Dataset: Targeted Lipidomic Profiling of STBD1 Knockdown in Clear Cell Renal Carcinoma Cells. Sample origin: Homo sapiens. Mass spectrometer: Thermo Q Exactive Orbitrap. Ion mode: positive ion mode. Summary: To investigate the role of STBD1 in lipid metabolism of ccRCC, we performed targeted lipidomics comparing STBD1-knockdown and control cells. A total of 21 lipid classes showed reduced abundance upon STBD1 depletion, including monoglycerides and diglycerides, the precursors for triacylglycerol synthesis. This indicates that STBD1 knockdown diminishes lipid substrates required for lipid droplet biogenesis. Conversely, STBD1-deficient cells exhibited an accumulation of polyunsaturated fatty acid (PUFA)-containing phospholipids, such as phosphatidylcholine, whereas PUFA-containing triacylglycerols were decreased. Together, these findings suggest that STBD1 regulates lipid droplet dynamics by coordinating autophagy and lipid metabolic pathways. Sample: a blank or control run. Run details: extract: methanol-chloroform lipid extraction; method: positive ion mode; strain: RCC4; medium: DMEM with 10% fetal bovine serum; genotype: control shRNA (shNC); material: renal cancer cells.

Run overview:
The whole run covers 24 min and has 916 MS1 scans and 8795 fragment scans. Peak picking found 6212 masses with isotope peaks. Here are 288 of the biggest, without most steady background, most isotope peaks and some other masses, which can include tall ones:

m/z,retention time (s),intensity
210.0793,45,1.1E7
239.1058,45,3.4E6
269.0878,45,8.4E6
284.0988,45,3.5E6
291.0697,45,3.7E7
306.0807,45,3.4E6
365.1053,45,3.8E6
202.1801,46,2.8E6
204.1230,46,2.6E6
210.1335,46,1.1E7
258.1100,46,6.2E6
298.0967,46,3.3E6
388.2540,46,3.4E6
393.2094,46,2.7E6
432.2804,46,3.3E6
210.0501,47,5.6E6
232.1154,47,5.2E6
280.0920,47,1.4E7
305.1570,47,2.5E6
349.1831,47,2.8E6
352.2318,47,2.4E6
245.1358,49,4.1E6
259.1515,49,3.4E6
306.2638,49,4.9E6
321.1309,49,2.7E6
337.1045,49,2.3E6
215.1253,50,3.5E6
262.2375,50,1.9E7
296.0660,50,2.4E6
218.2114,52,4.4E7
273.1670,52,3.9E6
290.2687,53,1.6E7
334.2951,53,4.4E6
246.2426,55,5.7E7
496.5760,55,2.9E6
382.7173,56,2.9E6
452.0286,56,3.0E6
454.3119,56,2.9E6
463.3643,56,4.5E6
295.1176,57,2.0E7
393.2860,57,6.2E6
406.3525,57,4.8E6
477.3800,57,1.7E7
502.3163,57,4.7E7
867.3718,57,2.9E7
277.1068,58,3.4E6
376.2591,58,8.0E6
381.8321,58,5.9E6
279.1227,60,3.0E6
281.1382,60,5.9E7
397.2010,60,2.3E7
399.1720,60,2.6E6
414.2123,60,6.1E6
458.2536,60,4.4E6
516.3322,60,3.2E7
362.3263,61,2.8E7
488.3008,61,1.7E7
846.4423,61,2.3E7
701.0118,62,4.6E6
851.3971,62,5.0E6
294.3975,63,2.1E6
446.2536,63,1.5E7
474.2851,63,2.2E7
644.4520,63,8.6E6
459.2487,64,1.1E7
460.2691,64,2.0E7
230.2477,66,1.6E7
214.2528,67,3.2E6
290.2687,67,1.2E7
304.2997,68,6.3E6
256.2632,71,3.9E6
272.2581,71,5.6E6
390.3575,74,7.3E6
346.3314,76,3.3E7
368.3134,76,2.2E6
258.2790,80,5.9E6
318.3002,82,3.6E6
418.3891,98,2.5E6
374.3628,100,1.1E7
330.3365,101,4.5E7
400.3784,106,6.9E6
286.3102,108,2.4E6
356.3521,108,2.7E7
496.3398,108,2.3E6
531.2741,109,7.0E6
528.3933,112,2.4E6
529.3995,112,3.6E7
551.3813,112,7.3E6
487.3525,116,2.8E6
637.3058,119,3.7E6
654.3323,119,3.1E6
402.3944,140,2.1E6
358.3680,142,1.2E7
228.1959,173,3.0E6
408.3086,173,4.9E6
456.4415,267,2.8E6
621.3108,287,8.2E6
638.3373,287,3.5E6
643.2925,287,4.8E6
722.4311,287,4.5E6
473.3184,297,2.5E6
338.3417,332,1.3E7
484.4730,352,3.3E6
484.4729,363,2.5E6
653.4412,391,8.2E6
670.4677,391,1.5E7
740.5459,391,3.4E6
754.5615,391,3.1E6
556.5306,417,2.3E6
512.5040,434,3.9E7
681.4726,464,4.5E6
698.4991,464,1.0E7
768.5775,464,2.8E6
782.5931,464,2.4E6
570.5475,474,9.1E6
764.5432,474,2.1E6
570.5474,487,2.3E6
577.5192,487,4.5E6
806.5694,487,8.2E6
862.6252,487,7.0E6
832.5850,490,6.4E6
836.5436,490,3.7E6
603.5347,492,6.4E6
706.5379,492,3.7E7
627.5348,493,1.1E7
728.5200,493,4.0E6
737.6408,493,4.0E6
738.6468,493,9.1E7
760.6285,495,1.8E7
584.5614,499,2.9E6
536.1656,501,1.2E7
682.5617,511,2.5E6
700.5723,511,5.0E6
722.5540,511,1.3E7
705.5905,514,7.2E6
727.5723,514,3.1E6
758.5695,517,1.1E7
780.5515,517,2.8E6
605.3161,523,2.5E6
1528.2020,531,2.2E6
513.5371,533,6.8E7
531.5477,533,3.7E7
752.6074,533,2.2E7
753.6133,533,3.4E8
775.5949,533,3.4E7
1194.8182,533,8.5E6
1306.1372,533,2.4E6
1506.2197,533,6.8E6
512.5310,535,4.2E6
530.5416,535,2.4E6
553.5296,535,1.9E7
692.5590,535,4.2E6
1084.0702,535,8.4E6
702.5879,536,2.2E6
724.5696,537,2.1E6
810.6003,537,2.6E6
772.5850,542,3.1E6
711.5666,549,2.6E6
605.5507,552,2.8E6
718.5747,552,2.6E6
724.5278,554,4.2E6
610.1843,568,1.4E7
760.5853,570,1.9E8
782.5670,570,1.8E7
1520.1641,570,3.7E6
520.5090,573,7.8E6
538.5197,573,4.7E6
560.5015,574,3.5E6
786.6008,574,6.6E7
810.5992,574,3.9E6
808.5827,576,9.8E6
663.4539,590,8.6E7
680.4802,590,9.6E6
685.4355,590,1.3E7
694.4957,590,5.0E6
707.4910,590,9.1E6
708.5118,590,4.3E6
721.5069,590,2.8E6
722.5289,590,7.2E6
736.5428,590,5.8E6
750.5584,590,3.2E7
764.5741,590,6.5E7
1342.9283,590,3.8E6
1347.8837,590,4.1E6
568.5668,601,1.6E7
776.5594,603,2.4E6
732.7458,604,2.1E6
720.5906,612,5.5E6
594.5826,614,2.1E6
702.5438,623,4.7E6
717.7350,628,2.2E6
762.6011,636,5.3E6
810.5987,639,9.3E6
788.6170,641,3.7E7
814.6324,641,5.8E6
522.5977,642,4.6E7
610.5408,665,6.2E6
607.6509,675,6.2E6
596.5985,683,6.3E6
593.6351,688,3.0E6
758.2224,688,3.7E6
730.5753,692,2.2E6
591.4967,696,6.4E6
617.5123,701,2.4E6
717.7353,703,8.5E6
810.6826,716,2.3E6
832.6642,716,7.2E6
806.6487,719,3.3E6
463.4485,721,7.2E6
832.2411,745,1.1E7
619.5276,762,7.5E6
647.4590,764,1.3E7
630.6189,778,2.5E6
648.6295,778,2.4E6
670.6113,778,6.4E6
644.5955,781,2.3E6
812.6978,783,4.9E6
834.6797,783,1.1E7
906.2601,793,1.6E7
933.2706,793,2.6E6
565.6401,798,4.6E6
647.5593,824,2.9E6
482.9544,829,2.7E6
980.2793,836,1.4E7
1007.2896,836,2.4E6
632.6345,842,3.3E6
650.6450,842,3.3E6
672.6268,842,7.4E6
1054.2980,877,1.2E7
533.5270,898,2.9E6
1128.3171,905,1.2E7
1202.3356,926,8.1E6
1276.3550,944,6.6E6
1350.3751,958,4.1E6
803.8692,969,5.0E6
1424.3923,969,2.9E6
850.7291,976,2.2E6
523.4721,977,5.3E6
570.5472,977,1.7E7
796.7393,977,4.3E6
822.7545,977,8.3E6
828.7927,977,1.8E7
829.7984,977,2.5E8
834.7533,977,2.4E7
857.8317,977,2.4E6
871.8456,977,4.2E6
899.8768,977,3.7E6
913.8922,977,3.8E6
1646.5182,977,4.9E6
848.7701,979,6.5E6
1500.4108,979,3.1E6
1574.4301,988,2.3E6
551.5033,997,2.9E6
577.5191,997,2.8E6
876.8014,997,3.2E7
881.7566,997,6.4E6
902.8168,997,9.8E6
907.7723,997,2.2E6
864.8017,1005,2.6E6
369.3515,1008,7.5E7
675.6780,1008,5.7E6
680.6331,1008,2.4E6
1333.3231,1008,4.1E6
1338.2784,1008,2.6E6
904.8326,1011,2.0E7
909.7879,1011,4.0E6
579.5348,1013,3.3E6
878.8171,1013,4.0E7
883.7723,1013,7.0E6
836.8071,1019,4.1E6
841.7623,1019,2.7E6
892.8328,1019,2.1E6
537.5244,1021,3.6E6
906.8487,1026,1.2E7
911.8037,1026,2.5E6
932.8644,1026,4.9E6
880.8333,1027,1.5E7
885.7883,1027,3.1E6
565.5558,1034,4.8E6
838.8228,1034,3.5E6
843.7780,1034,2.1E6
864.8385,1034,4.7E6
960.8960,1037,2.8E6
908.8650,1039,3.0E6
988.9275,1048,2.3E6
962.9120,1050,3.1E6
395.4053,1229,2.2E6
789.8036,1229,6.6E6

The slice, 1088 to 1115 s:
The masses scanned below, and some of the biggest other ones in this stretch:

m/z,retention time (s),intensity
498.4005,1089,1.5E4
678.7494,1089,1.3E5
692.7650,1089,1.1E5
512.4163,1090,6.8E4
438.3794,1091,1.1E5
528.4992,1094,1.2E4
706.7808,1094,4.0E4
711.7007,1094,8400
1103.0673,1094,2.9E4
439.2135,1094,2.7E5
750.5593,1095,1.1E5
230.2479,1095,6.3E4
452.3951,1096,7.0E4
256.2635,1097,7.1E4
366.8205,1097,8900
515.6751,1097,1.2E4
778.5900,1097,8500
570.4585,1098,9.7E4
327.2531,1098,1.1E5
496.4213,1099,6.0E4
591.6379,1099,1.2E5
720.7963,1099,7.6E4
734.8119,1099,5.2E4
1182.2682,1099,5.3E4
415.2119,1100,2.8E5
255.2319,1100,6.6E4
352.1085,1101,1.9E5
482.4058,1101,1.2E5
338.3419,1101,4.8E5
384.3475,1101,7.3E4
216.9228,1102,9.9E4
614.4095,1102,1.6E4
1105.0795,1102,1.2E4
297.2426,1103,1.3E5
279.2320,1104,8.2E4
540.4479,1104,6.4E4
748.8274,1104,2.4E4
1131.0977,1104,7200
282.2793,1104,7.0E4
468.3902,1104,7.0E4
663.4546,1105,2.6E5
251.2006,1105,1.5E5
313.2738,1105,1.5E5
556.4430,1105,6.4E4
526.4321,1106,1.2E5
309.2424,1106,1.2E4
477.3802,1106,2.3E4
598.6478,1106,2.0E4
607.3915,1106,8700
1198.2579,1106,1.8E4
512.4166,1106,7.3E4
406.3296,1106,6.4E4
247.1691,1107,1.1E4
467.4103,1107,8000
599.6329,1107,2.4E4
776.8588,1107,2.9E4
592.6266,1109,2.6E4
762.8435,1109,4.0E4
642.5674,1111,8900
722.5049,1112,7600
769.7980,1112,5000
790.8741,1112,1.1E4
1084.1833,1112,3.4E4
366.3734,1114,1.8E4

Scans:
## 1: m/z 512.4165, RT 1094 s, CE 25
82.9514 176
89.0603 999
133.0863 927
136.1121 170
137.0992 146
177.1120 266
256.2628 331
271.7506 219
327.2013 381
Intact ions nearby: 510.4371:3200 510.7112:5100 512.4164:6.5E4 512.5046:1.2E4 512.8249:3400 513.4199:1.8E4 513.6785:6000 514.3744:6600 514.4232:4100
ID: [M+NH4]+ of C26H54O8; a weak lead is Dodecylheptaglycol, CCCCCCCCCCCCOCCOCCOCCOCCOCCOCCOCCO or something close to it. Class: Organooxygen compounds. A better scan would help confirm this.

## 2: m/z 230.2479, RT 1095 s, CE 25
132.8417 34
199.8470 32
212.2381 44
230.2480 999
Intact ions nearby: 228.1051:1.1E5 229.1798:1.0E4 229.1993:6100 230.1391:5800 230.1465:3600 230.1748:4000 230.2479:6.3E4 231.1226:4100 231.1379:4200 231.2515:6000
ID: The ion is C14H32NO+.

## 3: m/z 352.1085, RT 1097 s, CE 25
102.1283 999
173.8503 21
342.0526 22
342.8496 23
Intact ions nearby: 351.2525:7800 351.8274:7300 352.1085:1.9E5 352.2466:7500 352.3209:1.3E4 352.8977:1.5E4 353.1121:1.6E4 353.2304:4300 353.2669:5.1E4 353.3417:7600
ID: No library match. Formula candidates: C9H22NO13+, score 0.50. Low-mass fragments fit 102.1283 C6H16N+.

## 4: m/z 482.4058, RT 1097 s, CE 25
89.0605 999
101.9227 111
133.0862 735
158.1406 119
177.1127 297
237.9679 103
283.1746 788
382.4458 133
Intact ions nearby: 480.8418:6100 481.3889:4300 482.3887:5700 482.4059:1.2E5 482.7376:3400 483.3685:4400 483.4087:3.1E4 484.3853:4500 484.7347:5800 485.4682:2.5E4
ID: Ion C25H56NO7+, likely [M+NH4]+ of C25H52O7; structure open. Class: Organooxygen compounds.
Chance of each structure for C25H52O7 [M+NH4]+:
  CCCCCCCCCCCCCOCCOCCOCCOCCOCCOCCO 28%
  CCCCCCCCCCCC(C)OCCOCCOCCOCCOCCOCCO (in silico) 6%
  not listed 66%

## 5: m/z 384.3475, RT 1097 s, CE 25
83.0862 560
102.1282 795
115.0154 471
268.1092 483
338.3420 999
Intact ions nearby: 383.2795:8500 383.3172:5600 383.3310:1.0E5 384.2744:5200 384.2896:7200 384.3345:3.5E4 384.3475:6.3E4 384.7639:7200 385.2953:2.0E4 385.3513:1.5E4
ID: Fragments: 102.1282 C6H16N+, 83.0862 C6H11+. The ion is C23H46NO3+.

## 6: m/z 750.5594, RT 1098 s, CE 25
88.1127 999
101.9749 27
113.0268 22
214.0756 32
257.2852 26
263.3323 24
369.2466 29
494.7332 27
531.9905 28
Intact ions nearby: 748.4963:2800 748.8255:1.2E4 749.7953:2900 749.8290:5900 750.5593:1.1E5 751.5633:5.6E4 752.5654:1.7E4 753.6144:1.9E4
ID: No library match. Formula candidates: C47H77NO4P+, score 0.24. Low-mass fragments fit 88.1127 C5H14N+.

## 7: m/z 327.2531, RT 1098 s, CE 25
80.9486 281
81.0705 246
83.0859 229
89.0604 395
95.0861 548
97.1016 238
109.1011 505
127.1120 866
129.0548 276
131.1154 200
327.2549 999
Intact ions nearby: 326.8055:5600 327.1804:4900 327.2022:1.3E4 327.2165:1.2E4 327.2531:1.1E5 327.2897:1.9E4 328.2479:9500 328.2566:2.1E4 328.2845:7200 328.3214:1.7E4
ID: The ion is C19H35O4+.

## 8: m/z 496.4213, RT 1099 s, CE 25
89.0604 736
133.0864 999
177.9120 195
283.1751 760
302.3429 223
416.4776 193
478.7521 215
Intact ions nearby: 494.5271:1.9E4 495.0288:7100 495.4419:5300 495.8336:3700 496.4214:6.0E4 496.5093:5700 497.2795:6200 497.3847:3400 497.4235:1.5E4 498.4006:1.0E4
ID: Best ion formula, uncertain: C26H58NO7+. The call may need more than this one scan.
Chance of each structure for C26H54O7 [M+NH4]+:
  3,6,9,12,15,18-Hexaoxadotriacontan-1-ol, CCCCCCCCCCCCCCOCCOCCOCCOCCOCCOCCO 27%
  not listed 73%

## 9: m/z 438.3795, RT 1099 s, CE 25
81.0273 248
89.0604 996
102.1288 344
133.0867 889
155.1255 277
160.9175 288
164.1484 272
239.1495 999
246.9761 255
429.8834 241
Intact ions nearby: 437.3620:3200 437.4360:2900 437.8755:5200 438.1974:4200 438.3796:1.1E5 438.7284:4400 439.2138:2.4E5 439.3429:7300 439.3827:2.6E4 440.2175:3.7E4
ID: Best ion formula, uncertain: C23H52NO6+. Class: Organooxygen compounds.

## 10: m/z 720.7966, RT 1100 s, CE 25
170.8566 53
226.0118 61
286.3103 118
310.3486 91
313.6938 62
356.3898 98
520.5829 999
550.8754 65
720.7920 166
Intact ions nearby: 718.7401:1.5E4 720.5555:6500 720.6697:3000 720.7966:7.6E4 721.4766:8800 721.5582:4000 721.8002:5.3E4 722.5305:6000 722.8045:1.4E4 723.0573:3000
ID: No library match. Formula candidates: C49H102NO+, score 0.82.

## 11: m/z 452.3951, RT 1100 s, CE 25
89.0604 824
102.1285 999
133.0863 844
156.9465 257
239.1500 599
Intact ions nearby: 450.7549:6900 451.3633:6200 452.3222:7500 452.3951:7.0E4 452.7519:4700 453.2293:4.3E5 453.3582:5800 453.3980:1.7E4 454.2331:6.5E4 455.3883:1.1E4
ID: Best ion formula, uncertain: C24H54NO6+.

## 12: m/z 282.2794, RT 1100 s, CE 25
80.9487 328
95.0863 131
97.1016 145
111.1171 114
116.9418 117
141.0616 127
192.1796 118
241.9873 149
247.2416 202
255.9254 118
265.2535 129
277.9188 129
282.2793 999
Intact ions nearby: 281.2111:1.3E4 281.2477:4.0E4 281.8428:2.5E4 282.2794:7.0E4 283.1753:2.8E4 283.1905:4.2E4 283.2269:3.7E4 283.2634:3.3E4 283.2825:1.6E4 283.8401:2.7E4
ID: The ion is C18H36NO+. A better scan would help confirm this.

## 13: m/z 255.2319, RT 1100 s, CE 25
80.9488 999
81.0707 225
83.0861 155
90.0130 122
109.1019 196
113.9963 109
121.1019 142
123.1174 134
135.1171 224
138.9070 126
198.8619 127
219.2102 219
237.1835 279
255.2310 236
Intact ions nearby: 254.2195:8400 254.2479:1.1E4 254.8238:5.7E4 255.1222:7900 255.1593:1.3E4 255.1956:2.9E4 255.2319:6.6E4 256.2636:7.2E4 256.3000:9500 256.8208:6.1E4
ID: Best ion formula, uncertain: C16H31O2+. A better scan would help confirm this. Much of the strong signal is not assigned to this ion. The spectrum may be mixed.

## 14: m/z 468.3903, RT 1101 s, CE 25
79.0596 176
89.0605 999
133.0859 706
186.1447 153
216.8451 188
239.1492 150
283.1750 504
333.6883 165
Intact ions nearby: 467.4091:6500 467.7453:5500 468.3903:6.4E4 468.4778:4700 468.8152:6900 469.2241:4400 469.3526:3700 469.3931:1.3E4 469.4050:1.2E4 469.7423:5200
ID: Ion C24H54NO7+, likely [M+NH4]+ of C24H50O7; structure open. A better scan would help confirm this.
Chance of each structure for C24H50O7 [M+NH4]+:
  Hexaethylene glycol monododecyl ether, CCCCCCCCCCCCOCCOCCOCCOCCOCCOCCO 26%
  not listed 74%

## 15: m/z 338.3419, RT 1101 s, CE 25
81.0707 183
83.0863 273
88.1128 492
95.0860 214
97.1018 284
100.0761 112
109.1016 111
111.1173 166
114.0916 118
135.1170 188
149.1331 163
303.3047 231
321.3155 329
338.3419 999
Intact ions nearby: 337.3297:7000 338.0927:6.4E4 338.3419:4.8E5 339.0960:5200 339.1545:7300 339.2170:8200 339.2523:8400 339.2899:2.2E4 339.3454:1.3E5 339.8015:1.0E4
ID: Assigned ions: 97.1018 C7H13+, 88.1128 C5H14N+. Ion C22H44NO+, likely [M+H]+ of C22H43NO; structure open. Class: Fatty Acyls.

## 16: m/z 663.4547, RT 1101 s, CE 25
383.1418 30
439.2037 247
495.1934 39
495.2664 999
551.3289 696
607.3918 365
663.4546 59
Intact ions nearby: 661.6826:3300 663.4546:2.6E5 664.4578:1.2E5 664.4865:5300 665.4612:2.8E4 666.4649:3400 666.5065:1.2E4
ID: [M+H]+ of C42H63O4P, probably Tris(2,4-di-tert-butylphenyl)phosphate, CC(C)(C)c1ccc(OP(=O)(Oc2ccc(C(C)(C)C)cc2C(C)(C)C)Oc2ccc(C(C)(C)C)cc2C(C)(C)C)c(C(C)(C)C)c1.

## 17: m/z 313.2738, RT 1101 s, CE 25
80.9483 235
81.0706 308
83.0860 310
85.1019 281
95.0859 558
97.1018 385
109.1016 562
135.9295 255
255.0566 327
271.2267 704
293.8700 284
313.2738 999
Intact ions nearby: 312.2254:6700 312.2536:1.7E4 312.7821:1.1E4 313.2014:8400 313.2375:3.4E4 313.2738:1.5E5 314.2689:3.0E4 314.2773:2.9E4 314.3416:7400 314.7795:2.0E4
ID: Fragment formulas: 109.1016 C8H13+, 97.1018 C7H13+, 95.0859 C7H11+. The ion is C19H37O3+. Class: Glycerolipids.

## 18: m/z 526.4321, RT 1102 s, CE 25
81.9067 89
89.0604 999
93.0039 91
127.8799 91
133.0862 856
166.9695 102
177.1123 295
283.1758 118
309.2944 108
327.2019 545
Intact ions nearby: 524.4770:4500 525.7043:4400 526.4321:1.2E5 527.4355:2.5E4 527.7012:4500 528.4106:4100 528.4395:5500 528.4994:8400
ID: Ion C27H60NO8+, likely [M+NH4]+ of C27H56O8; structure open. Class: Organooxygen compounds.
Chance of each structure for C27H56O8 [M+NH4]+:
  CCCCCCCCCCCCCOCCOCCOCCOCCOCCOCCOCCO 19%
  CCCCCCCCCCCC(C)OCCOCCOCCOCCOCCOCCOCCO (in silico) 10%
  not listed 71%

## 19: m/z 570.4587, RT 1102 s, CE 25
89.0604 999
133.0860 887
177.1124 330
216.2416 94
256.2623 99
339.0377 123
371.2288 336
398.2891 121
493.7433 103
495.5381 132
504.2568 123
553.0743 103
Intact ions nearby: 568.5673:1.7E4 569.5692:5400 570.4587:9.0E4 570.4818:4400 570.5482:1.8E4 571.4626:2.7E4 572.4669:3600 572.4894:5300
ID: Ion C29H64NO9+, likely [M+NH4]+ of C29H60O9; structure open. Class: Organooxygen compounds.
Chance of each structure for C29H60O9 [M+NH4]+:
  CCCCCCCCCCCC(C)OCCOCCOCCOCCOCCOCCOCCOCCO 26%
  CCCCCCCCCCCCCOCCOCCOCCOCCOCCOCCOCCOCCO 14%
  CCCCCCCCCCC(CC)OCCOCCOCCOCCOCCOCCOCCOCCO (in silico) 4%
  CCCCCCC(CCCCCC)OCCOCCOCCOCCOCCOCCOCCOCCO (in silico) 3%
  not listed 53%

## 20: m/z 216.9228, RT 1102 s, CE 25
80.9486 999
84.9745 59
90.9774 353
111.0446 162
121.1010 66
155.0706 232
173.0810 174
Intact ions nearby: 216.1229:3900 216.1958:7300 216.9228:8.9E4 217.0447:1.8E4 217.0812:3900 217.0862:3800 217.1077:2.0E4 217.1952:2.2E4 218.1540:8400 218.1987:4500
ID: Reads as salt cluster ion (C2H2O4ClNa4+).

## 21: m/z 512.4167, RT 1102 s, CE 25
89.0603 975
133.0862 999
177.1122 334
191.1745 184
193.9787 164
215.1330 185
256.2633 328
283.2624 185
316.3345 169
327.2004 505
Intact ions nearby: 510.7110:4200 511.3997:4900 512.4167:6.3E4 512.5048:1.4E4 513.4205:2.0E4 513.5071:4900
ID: [M+NH4]+ of C26H54O8; a weak lead is Dodecylheptaglycol, CCCCCCCCCCCCOCCOCCOCCOCCOCCOCCOCCO or something close to it. Class: Organooxygen compounds. A better scan would help confirm this.

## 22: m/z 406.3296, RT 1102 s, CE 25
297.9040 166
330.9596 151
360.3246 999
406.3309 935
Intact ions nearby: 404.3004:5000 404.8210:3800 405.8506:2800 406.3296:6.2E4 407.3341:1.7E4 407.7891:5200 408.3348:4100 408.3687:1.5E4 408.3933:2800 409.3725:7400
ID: The ion is C23H45NNaO3+.
Chance of each structure for C23H45NO3 [M+Na]+:
  Serinolamide A, CCCCCCCCCCCCCC=CCCC(=O)N(C)C(CO)COC 20%
  11-(dodecanoylamino)undecanoic acid, CCCCCCCCCCCC(=O)NCCCCCCCCCCC(=O)O 4%
  not listed 76%

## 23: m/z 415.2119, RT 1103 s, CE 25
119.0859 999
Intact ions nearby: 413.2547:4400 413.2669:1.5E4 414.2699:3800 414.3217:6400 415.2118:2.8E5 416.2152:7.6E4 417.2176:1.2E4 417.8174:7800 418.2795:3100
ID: Best ion formula, uncertain: C24H31O6+.

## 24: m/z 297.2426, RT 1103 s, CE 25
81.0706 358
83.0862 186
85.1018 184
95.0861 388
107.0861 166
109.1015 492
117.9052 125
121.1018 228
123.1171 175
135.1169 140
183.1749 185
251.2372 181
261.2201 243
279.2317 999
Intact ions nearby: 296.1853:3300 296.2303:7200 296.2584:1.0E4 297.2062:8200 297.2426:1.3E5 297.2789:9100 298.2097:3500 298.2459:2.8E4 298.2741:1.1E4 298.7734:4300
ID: The ion is C18H33O3+.

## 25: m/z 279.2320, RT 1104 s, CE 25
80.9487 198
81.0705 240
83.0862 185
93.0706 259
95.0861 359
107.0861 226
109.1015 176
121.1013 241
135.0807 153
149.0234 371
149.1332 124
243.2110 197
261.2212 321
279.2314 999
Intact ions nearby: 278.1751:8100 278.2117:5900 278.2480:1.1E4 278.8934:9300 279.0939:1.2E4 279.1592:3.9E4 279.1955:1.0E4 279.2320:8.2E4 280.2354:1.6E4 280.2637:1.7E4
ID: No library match. Formula: undetermined. Precursor loses 2 H2O to 243.2110. Low-mass fragments fit 121.1013 C9H13+, 107.0861 C8H11+, 95.0861 C7H11+, 93.0706 C7H9+, 81.0705 C6H9+.

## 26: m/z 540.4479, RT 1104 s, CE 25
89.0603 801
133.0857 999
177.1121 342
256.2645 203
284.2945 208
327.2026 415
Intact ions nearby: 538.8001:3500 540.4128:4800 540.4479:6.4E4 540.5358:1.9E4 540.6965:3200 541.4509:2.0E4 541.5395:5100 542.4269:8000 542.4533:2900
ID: The ion is C28H62NO8+. Class: Organooxygen compounds. A better scan would help confirm this.

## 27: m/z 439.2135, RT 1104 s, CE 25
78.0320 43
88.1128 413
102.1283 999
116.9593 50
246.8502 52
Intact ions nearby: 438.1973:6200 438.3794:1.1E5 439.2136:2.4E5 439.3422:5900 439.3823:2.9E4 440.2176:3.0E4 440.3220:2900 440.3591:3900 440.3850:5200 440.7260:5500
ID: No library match. Formula: undetermined. Low-mass fragments fit 102.1283 C6H16N+, 88.1128 C5H14N+.

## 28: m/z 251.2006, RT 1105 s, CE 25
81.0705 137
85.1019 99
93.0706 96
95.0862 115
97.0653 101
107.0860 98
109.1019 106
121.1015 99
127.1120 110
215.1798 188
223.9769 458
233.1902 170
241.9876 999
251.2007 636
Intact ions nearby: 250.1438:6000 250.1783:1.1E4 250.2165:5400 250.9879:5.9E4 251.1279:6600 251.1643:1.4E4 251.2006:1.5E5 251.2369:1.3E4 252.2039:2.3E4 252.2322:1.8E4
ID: Peaks explained: 233.1902 C16H25O+, 215.1798 C16H23+, 127.1120 C8H15O+, 109.1019 C8H13+, 95.0862 C7H11+, 81.0705 C6H9+. The ion is C16H27O2+.

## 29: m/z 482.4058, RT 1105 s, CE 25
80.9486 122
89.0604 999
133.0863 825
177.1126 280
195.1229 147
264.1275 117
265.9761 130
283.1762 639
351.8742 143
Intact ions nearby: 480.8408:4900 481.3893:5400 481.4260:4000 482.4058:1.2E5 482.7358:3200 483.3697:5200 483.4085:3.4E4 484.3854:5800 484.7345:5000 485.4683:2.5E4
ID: Peaks explained: 283.1762 C12H27O7+, 195.1229 C8H19O5+. Ion C25H56NO7+, likely [M+NH4]+ of C25H52O7; structure open. Class: Organooxygen compounds.
Chance of each structure for C25H52O7 [M+NH4]+:
  CCCCCCCCCCCCCOCCOCCOCCOCCOCCOCCO 28%
  CCCCCCCCCCCC(C)OCCOCCOCCOCCOCCOCCO (in silico) 6%
  not listed 66%

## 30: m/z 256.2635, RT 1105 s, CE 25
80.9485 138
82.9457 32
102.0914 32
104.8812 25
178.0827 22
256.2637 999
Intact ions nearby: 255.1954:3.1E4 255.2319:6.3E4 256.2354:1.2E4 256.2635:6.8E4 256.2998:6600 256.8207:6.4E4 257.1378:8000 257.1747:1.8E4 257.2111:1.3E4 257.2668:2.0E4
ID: Best ion formula, uncertain: C16H34NO+. This ion alone may not settle the call.

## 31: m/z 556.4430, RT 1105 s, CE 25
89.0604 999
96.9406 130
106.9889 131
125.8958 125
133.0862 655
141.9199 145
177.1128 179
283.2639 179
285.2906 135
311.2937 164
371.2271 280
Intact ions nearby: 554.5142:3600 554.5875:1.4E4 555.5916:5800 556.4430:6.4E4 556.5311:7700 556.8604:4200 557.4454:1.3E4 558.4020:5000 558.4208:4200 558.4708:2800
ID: [M+NH4]+ of C28H58O9; a weak lead is Octaethylene glycol monododecyl ether, CCCCCCCCCCCCOCCOCCOCCOCCOCCOCCOCCOCCO or something close to it. A better scan would help confirm this.
Chance of each structure for C28H58O9 [M+NH4]+:
  Octaethylene glycol monododecyl ether, CCCCCCCCCCCCOCCOCCOCCOCCOCCOCCOCCOCCO 33%
  CCCCCCOCCOCCOCCOCCOCCOCCOCCOCCOCCCCCC 9%
  not listed 58%

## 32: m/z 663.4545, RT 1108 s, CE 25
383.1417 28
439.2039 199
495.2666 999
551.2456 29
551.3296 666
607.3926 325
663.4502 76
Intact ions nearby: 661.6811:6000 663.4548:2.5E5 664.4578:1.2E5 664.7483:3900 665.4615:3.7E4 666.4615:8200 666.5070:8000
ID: Assigned product ions: 607.3926 C38H56O4P+, 551.3296 C34H48O4P+, 495.2666 C30H40O4P+, 439.2039 C26H32O4P+, 383.1417 C22H24O4P+. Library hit: Tris(2,4-di-tert-butylphenyl)phosphate; C42H63O4P; [M+H]+; CC(C)(C)c1ccc(OP(=O)(Oc2ccc(C(C)(C)C)cc2C(C)(C)C)Oc2ccc(C(C)(C)C)cc2C(C)(C)C)c(C(C)(C)C)c1. Belongs to Organic acids and derivatives / Organic phosphoric acids and derivatives.

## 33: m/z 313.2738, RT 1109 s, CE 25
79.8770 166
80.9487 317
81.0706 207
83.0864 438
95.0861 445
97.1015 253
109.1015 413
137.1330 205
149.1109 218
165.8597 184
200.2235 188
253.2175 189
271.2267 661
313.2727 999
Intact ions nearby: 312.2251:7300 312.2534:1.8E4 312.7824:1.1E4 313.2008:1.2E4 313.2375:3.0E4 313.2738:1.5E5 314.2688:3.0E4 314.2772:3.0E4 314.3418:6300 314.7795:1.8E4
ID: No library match. Formula: undetermined. Low-mass fragments fit 109.1015 C8H13+, 97.1015 C7H13+, 95.0861 C7H11+, 83.0864 C6H11+, 81.0706 C6H9+.

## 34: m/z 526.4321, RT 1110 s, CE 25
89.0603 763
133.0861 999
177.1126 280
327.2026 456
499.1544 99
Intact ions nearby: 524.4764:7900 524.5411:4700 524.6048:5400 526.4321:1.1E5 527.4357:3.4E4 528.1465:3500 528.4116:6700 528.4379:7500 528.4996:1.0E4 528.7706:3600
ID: Ion C27H60NO8+, likely [M+NH4]+ of C27H56O8; structure open. Class: Organooxygen compounds.
Chance of each structure for C27H56O8 [M+NH4]+:
  CCCCCCCCCCCCCOCCOCCOCCOCCOCCOCCOCCO 19%
  CCCCCCCCCCCC(C)OCCOCCOCCOCCOCCOCCOCCO (in silico) 10%
  not listed 71%

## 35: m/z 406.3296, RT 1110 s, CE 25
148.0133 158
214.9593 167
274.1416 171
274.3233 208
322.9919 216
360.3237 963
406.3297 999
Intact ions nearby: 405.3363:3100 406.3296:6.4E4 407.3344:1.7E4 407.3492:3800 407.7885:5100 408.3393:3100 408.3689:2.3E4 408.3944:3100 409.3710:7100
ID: Best ion formula, uncertain: C23H45NNaO3+.

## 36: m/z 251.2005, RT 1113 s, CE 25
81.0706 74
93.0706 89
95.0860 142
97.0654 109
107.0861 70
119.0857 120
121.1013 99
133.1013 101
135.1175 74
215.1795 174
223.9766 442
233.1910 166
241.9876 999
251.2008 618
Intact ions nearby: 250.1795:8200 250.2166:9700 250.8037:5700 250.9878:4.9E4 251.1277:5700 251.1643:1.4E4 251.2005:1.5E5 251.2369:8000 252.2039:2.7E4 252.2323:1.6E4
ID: The ion is C16H27O2+.

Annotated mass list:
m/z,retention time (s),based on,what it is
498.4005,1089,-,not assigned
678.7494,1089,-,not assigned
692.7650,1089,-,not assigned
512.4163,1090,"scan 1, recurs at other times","tentatively Dodecylheptaglycol or an isomer, C26H54O8 [M+NH4]+, usually a lab contaminant (perhaps background, or a peak's tail)"
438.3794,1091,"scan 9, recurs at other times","tentatively C23H52NO6+ (perhaps background, or a peak's tail)"
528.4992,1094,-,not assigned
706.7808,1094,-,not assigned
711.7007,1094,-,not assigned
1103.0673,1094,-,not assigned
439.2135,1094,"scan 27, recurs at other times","not assigned (perhaps background, or a peak's tail)"
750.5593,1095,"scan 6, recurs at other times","not assigned (perhaps background, or a peak's tail)"
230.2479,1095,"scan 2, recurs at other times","probably C14H32NO+ (perhaps background, or a peak's tail)"
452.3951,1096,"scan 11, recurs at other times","tentatively C24H54NO6+ (perhaps background, or a peak's tail)"
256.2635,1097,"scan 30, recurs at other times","tentatively C16H34NO+ (perhaps background, or a peak's tail)"
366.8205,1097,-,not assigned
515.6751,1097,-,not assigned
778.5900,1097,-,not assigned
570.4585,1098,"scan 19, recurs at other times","probably C29H60O9 [M+NH4]+ (perhaps background, or a peak's tail)"
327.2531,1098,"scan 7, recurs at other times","C19H35O4+ (perhaps background, or a peak's tail)"
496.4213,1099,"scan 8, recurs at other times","tentatively C26H58NO7+ (perhaps background, or a peak's tail)"
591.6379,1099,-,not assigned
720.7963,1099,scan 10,not assigned
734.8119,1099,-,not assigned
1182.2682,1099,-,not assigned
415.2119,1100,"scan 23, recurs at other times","tentatively C24H31O6+ (perhaps background, or a peak's tail)"
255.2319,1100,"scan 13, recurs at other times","tentatively C16H31O2+ (the spectrum may be mixed) (perhaps background, or a peak's tail)"
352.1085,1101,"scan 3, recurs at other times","not assigned (perhaps background, or a peak's tail)"
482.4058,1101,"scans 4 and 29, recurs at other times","probably C25H52O7 [M+NH4]+ (perhaps background, or a peak's tail)"
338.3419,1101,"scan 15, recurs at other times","probably C22H43NO [M+H]+ (perhaps background, or a peak's tail)"
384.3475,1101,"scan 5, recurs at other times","probably C23H46NO3+ (perhaps background, or a peak's tail)"
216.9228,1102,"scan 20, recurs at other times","probably a salt cluster ion (perhaps background, or a peak's tail)"
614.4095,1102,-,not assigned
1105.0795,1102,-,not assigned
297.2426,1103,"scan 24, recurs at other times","C18H33O3+ (perhaps background, or a peak's tail)"
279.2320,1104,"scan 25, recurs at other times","not assigned (perhaps background, or a peak's tail)"
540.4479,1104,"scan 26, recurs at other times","probably C28H62NO8+ (perhaps background, or a peak's tail)"
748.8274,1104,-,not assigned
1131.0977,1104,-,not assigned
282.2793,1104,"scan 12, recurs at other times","probably C18H36NO+ (perhaps background, or a peak's tail)"
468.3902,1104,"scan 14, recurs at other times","probably C24H50O7 [M+NH4]+ (perhaps background, or a peak's tail)"
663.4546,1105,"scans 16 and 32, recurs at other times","likely Tris(2,4-di-tert-butylphenyl)phosphate, C42H63O4P [M+H]+, usually a lab contaminant (perhaps background, or a peak's tail)"
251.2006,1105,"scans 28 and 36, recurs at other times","probably C16H27O2+ (perhaps background, or a peak's tail)"
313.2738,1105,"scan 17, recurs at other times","C19H37O3+ (perhaps background, or a peak's tail)"
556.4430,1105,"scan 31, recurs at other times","tentatively Octaethylene glycol monododecyl ether or an isomer, C28H58O9 [M+NH4]+, usually a lab contaminant (perhaps background, or a peak's tail)"
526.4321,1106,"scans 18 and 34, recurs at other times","probably C27H56O8 [M+NH4]+ (perhaps background, or a peak's tail)"
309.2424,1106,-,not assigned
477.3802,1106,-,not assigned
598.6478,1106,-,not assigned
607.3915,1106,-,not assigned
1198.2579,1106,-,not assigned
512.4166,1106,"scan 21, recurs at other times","tentatively Dodecylheptaglycol or an isomer, C26H54O8 [M+NH4]+, usually a lab contaminant (perhaps background, or a peak's tail)"
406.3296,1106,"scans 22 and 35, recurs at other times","C23H45NNaO3+ (perhaps background, or a peak's tail)"
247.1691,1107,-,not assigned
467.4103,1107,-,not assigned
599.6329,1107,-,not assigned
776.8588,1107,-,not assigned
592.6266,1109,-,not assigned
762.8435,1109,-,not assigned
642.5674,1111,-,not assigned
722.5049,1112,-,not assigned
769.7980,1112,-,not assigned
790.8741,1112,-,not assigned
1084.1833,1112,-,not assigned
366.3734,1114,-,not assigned